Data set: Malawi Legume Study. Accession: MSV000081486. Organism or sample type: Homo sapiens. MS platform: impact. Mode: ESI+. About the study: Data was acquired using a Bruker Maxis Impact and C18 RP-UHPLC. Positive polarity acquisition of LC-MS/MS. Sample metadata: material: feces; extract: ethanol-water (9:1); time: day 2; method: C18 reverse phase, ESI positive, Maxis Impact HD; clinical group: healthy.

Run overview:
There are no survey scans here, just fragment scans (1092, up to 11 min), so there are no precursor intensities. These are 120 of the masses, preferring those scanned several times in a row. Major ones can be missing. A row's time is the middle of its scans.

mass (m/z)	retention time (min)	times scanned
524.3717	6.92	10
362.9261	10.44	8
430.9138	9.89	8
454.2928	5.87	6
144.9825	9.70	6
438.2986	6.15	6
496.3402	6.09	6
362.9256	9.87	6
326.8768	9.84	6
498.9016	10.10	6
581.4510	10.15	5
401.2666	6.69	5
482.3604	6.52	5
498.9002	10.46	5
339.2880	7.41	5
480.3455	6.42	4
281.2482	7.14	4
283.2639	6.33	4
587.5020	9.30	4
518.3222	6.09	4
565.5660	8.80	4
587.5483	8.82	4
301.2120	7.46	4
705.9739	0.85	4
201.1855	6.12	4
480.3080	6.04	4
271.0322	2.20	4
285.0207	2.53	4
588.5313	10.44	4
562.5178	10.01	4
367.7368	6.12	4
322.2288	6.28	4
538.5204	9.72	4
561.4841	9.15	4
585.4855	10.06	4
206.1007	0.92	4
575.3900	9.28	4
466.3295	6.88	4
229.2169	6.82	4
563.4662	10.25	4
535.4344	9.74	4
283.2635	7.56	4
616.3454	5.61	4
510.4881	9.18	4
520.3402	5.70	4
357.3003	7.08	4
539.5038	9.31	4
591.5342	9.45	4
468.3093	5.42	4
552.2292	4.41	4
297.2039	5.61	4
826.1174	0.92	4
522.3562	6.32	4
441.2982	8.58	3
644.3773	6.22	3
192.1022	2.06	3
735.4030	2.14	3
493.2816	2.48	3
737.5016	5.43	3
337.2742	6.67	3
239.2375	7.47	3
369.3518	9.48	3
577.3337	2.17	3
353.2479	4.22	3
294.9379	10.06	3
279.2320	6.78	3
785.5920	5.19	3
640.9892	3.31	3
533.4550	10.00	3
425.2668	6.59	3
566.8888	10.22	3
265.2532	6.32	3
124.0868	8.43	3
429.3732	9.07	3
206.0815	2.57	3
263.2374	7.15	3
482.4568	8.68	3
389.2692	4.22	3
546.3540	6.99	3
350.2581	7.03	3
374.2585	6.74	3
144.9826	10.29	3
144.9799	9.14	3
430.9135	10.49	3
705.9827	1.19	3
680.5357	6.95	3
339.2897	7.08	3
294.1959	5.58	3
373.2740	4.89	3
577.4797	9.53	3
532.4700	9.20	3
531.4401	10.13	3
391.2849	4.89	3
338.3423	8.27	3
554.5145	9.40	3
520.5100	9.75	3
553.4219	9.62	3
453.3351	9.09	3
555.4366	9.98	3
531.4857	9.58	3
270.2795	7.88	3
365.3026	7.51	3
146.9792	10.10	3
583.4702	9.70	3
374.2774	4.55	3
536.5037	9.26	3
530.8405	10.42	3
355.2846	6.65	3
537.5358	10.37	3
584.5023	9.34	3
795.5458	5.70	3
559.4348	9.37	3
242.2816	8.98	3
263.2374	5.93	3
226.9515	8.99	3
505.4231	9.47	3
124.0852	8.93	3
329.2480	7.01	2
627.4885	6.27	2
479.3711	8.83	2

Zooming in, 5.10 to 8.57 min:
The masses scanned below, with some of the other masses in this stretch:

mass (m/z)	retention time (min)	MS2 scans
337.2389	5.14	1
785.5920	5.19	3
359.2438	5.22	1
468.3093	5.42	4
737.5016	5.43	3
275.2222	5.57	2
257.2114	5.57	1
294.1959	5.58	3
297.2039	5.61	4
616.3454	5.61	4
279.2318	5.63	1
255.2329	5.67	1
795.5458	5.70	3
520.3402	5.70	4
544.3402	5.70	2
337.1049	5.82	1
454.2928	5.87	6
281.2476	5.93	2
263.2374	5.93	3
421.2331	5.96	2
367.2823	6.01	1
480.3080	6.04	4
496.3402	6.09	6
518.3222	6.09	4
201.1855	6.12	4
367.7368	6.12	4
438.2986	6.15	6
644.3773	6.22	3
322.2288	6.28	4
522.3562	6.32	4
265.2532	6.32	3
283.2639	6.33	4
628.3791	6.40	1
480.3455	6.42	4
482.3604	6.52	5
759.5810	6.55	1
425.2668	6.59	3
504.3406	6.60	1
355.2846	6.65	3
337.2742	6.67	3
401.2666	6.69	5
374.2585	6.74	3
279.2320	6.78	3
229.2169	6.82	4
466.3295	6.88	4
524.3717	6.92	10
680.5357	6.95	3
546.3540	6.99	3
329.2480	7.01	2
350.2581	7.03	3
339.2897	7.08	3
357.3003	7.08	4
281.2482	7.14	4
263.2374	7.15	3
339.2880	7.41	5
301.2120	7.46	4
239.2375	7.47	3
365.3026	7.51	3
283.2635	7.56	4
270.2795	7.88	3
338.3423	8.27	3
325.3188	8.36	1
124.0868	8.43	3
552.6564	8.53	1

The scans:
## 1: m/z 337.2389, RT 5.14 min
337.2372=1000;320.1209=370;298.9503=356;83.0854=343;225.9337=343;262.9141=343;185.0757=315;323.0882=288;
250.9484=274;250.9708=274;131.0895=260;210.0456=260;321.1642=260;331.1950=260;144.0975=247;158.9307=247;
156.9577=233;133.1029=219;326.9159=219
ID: Tentative composition C20H33O4+. This scan alone may not settle the call.

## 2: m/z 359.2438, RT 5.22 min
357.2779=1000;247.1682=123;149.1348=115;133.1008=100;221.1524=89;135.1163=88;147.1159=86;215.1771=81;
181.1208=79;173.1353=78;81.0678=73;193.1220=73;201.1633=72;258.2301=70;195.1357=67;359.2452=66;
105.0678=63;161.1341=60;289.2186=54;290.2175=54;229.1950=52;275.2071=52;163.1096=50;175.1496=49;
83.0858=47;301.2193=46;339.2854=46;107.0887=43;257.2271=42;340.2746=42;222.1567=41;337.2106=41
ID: By mass alone: 135.1163 C10H15+, 133.1008 C10H13+.

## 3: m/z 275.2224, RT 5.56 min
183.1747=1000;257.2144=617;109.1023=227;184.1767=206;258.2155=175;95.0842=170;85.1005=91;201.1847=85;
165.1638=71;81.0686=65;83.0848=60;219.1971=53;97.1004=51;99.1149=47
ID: Composition C15H31O4+; not identified further. This scan alone may not settle the call.

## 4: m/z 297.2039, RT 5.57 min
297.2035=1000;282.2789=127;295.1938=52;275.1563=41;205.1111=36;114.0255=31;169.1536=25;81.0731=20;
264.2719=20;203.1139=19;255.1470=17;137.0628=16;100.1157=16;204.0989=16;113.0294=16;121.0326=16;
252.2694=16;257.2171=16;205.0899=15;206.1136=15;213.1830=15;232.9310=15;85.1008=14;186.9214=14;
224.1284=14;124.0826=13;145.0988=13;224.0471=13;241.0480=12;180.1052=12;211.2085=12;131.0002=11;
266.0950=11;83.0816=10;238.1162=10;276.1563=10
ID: Composition C15H30NaO4+; not identified further. May be an in-source fragment.

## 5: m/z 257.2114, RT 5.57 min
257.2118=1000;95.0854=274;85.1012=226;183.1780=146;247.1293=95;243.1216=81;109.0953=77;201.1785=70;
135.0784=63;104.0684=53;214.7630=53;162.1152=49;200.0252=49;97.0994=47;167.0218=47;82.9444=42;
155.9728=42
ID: Ion C15H29O3+, likely [M+H]+ of C15H28O3; structure open.

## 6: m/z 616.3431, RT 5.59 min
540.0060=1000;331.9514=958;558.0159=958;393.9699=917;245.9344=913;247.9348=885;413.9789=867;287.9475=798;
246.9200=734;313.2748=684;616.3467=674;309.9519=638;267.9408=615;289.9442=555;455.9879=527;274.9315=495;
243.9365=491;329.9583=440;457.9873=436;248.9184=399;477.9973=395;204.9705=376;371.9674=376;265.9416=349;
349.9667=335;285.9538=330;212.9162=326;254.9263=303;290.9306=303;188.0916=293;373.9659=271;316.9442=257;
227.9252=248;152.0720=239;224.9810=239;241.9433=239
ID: Tentative composition C27H55NO12P+. This scan alone may not settle the call. Much of the strong signal is not assigned to this ion.

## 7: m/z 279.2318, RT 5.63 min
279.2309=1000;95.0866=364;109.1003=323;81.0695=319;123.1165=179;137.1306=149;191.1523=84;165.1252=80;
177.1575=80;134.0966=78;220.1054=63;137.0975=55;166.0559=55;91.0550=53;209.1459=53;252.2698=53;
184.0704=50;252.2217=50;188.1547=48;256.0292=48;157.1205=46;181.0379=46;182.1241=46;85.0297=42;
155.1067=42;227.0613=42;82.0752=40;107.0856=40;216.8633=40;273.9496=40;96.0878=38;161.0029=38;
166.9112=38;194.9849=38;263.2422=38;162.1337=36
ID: Composition C18H31O2+; not identified further.

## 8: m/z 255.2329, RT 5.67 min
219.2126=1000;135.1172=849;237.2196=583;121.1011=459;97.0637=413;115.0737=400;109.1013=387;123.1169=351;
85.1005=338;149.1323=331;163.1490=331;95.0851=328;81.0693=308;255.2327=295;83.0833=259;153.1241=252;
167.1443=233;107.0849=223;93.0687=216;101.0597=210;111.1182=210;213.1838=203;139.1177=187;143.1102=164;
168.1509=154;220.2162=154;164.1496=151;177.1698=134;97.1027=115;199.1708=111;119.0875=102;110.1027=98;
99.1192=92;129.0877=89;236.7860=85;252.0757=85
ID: Composition C16H31O2+; not identified further.

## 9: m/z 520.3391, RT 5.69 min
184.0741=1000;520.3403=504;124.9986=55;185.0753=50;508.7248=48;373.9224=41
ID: Probably LPC 18:2, C26H50NO7P, as [M+H]+. This scan alone may not settle the call. Estimated probability 0.71.
Peaks:
- 184.0741 = C5H15NO4P+
- 520.3403 = precursor

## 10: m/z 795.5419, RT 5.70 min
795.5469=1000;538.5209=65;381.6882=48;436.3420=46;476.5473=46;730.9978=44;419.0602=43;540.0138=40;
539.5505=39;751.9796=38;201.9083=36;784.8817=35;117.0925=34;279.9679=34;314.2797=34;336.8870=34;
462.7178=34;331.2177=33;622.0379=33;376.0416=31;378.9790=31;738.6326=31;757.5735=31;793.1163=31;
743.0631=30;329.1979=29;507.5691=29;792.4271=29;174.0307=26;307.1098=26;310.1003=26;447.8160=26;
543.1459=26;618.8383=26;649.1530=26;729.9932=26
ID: Tentative composition C39H80NaO14+. Another ion of the same compound would help confirm this.

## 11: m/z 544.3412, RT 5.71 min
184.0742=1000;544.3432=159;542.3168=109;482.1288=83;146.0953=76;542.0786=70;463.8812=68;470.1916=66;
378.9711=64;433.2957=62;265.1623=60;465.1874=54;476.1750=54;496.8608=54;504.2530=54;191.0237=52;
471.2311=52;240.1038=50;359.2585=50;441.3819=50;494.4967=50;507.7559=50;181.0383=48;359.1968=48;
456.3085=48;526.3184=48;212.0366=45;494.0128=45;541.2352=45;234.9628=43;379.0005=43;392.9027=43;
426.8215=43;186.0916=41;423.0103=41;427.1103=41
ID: Ion C28H51NO7P+, likely [M+H]+ of C28H50NO7P; structure open. Estimated probability 0.76.
Peaks:
- 184.0742 = C5H15NO4P+
- 186.0916 = C12H12NO+
- 359.1968 = C18H32O5P+
- 359.2585 = C23H35O3+
- 456.3085 = C21H47NO7P+ loss of C7H4
- 544.3432 = precursor

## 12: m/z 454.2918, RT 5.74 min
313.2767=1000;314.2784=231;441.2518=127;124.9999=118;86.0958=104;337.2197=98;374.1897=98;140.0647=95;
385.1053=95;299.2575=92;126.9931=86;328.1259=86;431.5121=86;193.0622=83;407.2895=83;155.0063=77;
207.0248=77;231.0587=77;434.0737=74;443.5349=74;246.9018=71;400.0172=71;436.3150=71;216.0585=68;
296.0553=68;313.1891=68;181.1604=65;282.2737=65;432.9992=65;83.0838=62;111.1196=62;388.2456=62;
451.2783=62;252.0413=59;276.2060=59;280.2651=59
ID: Tentative composition C21H45NO7P+.

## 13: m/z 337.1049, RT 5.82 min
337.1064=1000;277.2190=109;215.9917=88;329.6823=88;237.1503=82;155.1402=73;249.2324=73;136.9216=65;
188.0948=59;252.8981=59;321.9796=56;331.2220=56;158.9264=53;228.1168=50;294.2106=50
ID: Composition C18H18NaO5+; not identified further. Another ion of the same compound would help confirm this.

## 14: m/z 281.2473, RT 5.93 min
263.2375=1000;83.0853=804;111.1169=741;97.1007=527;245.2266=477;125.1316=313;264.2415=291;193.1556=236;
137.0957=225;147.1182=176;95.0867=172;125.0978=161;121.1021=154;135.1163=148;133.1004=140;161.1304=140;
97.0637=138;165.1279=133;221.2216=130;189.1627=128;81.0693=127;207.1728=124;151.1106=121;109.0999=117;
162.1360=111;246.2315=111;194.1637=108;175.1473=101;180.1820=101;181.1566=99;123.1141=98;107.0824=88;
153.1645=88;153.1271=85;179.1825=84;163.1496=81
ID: Ion C18H33O2+, likely [M+H]+ of C18H32O2; structure open. Estimated probability 0.82.
Peaks:
- 81.0693 = C6H9+
- 83.0853 = C6H11+
- 97.1007 = C7H13+
- 111.1169 = C8H15+
- 121.1021 = C9H13+
- 125.1316 = C9H17+
- 133.1004 = C10H13+
- 135.1163 = C10H15+
- 137.0957 = C9H13O+
- 153.1271 = C10H17O+
- 153.1645 = C11H21+
- 165.1279 = C11H17O+
- 245.2266 = C18H29+ loss of 2 H2O
- 263.2375 = C18H31O+ loss of H2O

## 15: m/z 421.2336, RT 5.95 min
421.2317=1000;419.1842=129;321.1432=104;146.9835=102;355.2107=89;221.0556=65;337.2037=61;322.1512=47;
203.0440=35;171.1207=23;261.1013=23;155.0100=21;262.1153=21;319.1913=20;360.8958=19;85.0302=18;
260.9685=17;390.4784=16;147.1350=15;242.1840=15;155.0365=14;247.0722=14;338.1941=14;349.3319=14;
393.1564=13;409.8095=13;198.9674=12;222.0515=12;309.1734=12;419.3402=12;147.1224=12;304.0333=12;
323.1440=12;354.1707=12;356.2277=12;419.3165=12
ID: Composition C18H39NaO7P+; not identified further.

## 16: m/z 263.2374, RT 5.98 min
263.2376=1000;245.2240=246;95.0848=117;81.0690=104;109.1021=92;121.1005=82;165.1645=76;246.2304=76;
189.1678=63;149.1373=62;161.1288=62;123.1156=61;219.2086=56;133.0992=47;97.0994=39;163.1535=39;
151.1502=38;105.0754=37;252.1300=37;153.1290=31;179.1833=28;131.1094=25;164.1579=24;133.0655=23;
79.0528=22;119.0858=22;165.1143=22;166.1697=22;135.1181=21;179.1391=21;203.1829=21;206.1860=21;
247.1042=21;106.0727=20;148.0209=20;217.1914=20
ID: Composition C18H31O+; not identified further. This scan alone may not settle the call.

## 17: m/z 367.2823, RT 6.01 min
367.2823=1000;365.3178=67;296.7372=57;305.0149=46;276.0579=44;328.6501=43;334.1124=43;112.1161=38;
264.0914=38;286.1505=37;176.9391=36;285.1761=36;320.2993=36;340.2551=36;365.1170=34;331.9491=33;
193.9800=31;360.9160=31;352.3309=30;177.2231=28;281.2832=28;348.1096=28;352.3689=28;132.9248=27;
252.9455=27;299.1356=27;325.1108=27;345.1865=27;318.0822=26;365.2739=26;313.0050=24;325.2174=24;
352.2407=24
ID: Composition C20H40NaO4+; not identified further. Another ion of the same compound would help confirm this.

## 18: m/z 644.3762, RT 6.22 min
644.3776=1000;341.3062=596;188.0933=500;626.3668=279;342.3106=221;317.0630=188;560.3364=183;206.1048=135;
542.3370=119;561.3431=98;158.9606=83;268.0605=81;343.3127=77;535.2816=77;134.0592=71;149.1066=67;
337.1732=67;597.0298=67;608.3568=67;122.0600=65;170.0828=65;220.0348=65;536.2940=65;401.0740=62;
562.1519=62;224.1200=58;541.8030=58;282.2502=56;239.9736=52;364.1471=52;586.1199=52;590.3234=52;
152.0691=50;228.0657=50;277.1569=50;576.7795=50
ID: Ion C29H59NO12P+, likely [M+H]+ of C29H58NO12P; structure open. This scan alone may not settle the call. Estimated probability 0.89.
Peaks:
- 122.0600 = C7H8NO+
- 134.0592 = C8H8NO+
- 228.0657 = C13H10NO3+
- 268.0605 = C15H10NO4+
- 277.1569 = C13H26O4P+
- 317.0630 = C9H18O10P+
- 341.3062 = C21H41O3+
- 560.3364 = C28H51NO8P+
- 561.3431 = C28H52NO8P+•
- 608.3568 = C29H55NO10P+ loss of 2 H2O
- 626.3668 = C29H57NO11P+ loss of H2O
- 644.3776 = precursor
Ranked candidates for C29H58NO12P [M+H]+:
- CCCCCCCCCCCCCCCCCC(=O)OCC(O)COP(=O)(O)OCCNCC1(O)OCC(O)C(O)C1O (0.29)
- CCCCCCCCCCCCCCCCCC(=O)OC(CO)COP(=O)(O)OCCNCC1(O)OCC(O)C(O)C1O (0.15)
- something else (0.56)

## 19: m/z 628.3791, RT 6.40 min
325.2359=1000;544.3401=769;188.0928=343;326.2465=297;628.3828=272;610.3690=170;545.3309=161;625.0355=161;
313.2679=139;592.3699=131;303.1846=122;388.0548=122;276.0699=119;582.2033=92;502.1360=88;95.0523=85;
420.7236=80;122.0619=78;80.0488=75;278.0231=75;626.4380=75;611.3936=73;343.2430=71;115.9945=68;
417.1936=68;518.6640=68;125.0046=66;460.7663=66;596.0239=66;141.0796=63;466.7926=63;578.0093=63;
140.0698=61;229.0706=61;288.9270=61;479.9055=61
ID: Losses from the precursor: H2O to 610.3690. By mass alone: 80.0488 C5H6N+.

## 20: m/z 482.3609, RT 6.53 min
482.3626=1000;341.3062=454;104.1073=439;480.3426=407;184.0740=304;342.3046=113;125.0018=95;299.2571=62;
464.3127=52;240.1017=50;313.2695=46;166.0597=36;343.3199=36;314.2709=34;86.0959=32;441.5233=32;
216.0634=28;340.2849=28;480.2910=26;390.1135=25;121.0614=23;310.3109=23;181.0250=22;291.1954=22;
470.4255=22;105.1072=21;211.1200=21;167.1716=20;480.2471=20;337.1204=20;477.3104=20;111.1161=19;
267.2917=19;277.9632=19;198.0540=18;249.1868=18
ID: Probably LPC O-16:0, C24H52NO6P, as [M+H]+. Estimated probability 0.79.
Peaks:
- 86.0959 = C5H12N+
- 104.1073 = C5H14NO+
- 111.1161 = C8H15+
- 181.0250 = C5H10O5P+
- 184.0740 = C5H15NO4P+
- 216.0634 = C5H15NO6P+
- 299.2571 = C18H35O3+
- 310.3109 = C20H40NO+
- 341.3062 = C21H41O3+
- 343.3199 = C21H43O3+
- 482.3626 = precursor

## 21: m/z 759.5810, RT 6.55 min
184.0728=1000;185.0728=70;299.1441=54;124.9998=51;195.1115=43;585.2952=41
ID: A weak lead: SM 40:6;O2, C45H81N2O6P, [M+H-H2O]+. Estimated probability 0.63.
Peaks:
- 124.9998 = C2H6O4P+
- 184.0728 = C5H15NO4P+
- 299.1441 = C22H19O+

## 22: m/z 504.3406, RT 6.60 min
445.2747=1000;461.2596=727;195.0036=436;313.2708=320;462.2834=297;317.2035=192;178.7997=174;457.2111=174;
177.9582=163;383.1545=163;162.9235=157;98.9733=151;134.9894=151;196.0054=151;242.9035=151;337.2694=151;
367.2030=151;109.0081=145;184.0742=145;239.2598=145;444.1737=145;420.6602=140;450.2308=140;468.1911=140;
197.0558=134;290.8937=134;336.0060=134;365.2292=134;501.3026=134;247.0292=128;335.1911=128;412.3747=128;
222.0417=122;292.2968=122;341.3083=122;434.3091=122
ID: Elutes with scan 20, and the two masses fit one molecule, C24H52NO6P, as [M+H]+ there and [M+Na]+ here. The ion is then C24H52NNaO6P+.

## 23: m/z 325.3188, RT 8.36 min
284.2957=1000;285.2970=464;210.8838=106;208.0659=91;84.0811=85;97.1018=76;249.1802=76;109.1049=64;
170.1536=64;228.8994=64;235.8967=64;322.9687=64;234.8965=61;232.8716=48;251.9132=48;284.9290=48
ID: By mass alone: 97.1018 C7H13+, 84.0811 C5H10N+.

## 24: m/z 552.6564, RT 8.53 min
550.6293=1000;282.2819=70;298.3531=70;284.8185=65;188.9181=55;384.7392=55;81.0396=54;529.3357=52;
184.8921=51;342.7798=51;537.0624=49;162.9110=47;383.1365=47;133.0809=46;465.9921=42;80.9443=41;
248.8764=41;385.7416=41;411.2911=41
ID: Reads as inorganic or metal-containing ion. This scan alone may not settle the call. Estimated probability 0.69.

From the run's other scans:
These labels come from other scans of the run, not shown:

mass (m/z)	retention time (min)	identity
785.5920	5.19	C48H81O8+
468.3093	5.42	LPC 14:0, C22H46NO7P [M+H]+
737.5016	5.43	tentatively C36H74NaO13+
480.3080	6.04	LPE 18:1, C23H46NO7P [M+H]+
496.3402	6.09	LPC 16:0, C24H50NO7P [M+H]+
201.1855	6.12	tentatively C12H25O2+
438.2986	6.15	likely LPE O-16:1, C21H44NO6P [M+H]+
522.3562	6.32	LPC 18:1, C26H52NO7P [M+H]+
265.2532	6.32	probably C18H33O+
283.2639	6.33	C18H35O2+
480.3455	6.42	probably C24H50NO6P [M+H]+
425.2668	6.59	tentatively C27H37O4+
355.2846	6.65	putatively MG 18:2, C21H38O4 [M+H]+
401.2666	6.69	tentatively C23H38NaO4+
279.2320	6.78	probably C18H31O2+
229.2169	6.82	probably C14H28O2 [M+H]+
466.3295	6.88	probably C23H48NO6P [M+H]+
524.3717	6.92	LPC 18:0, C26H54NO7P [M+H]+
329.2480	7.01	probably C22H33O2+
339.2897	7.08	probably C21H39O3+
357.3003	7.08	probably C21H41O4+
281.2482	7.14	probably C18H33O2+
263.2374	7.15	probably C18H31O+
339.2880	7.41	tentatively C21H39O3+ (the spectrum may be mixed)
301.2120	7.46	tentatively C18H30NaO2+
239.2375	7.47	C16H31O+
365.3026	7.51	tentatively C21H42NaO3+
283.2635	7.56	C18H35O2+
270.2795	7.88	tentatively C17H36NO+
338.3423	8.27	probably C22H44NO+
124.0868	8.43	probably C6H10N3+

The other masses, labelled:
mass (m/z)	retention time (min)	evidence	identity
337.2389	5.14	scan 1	tentatively C20H33O4+
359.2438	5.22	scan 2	no label
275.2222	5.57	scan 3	probably C15H31O4+
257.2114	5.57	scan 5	probably C15H28O3 [M+H]+
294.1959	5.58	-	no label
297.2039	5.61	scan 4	probably C15H30NaO4+
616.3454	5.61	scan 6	tentatively C27H55NO12P+ (the spectrum may be mixed)
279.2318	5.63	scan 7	probably C18H31O2+
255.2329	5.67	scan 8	probably C16H31O2+
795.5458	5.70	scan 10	tentatively C39H80NaO14+
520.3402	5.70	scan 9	likely LPC 18:2, C26H50NO7P [M+H]+
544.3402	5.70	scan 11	probably C28H50NO7P [M+H]+
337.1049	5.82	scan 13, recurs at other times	probably C18H18NaO5+ (perhaps background, or a peak's tail)
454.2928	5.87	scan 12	tentatively C21H45NO7P+
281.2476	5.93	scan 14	probably C18H32O2 [M+H]+
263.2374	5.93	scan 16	probably C18H31O+
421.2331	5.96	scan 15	probably C18H39NaO7P+
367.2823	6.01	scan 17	probably C20H40NaO4+
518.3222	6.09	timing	probably [M+Na]+ of the molecule that gives 496.3402 (LPC 16:0)
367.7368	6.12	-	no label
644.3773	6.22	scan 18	probably C29H58NO12P [M+H]+
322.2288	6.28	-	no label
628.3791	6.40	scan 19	no label
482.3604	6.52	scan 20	likely LPC O-16:0, C24H52NO6P [M+H]+
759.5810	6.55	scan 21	tentatively SM 40:6;O2, C45H81N2O6P [M+H-H2O]+
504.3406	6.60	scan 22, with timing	probably [M+Na]+ of the molecule that gives 482.3604 (likely LPC O-16:0)
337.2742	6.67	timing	probably [M+H-H2O]+ of the molecule that gives 355.2846 (putatively MG 18:2)
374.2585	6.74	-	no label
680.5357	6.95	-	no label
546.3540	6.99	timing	probably [M+Na]+ of the molecule that gives 524.3717 (LPC 18:0)
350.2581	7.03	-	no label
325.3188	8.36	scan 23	no label
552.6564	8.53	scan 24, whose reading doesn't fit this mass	no label

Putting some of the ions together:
- At 6.09 min, 2 masses probably come from one molecule, LPC 16:0 (C24H50NO7P): 496.3402 [M+H]+ and 518.3222 [M+Na]+.
- At 6.52 min, 2 masses probably come from one molecule, likely LPC O-16:0 (C24H52NO6P): 482.3604 [M+H]+ and 504.3406 [M+Na]+.
- At 6.65 min, 2 masses probably come from one molecule, putatively MG 18:2 (C21H38O4): 355.2846 [M+H]+ and 337.2742 [M+H-H2O]+.
- At 6.92 min, 2 masses probably come from one molecule, LPC 18:0 (C26H54NO7P): 524.3717 [M+H]+ and 546.3540 [M+Na]+.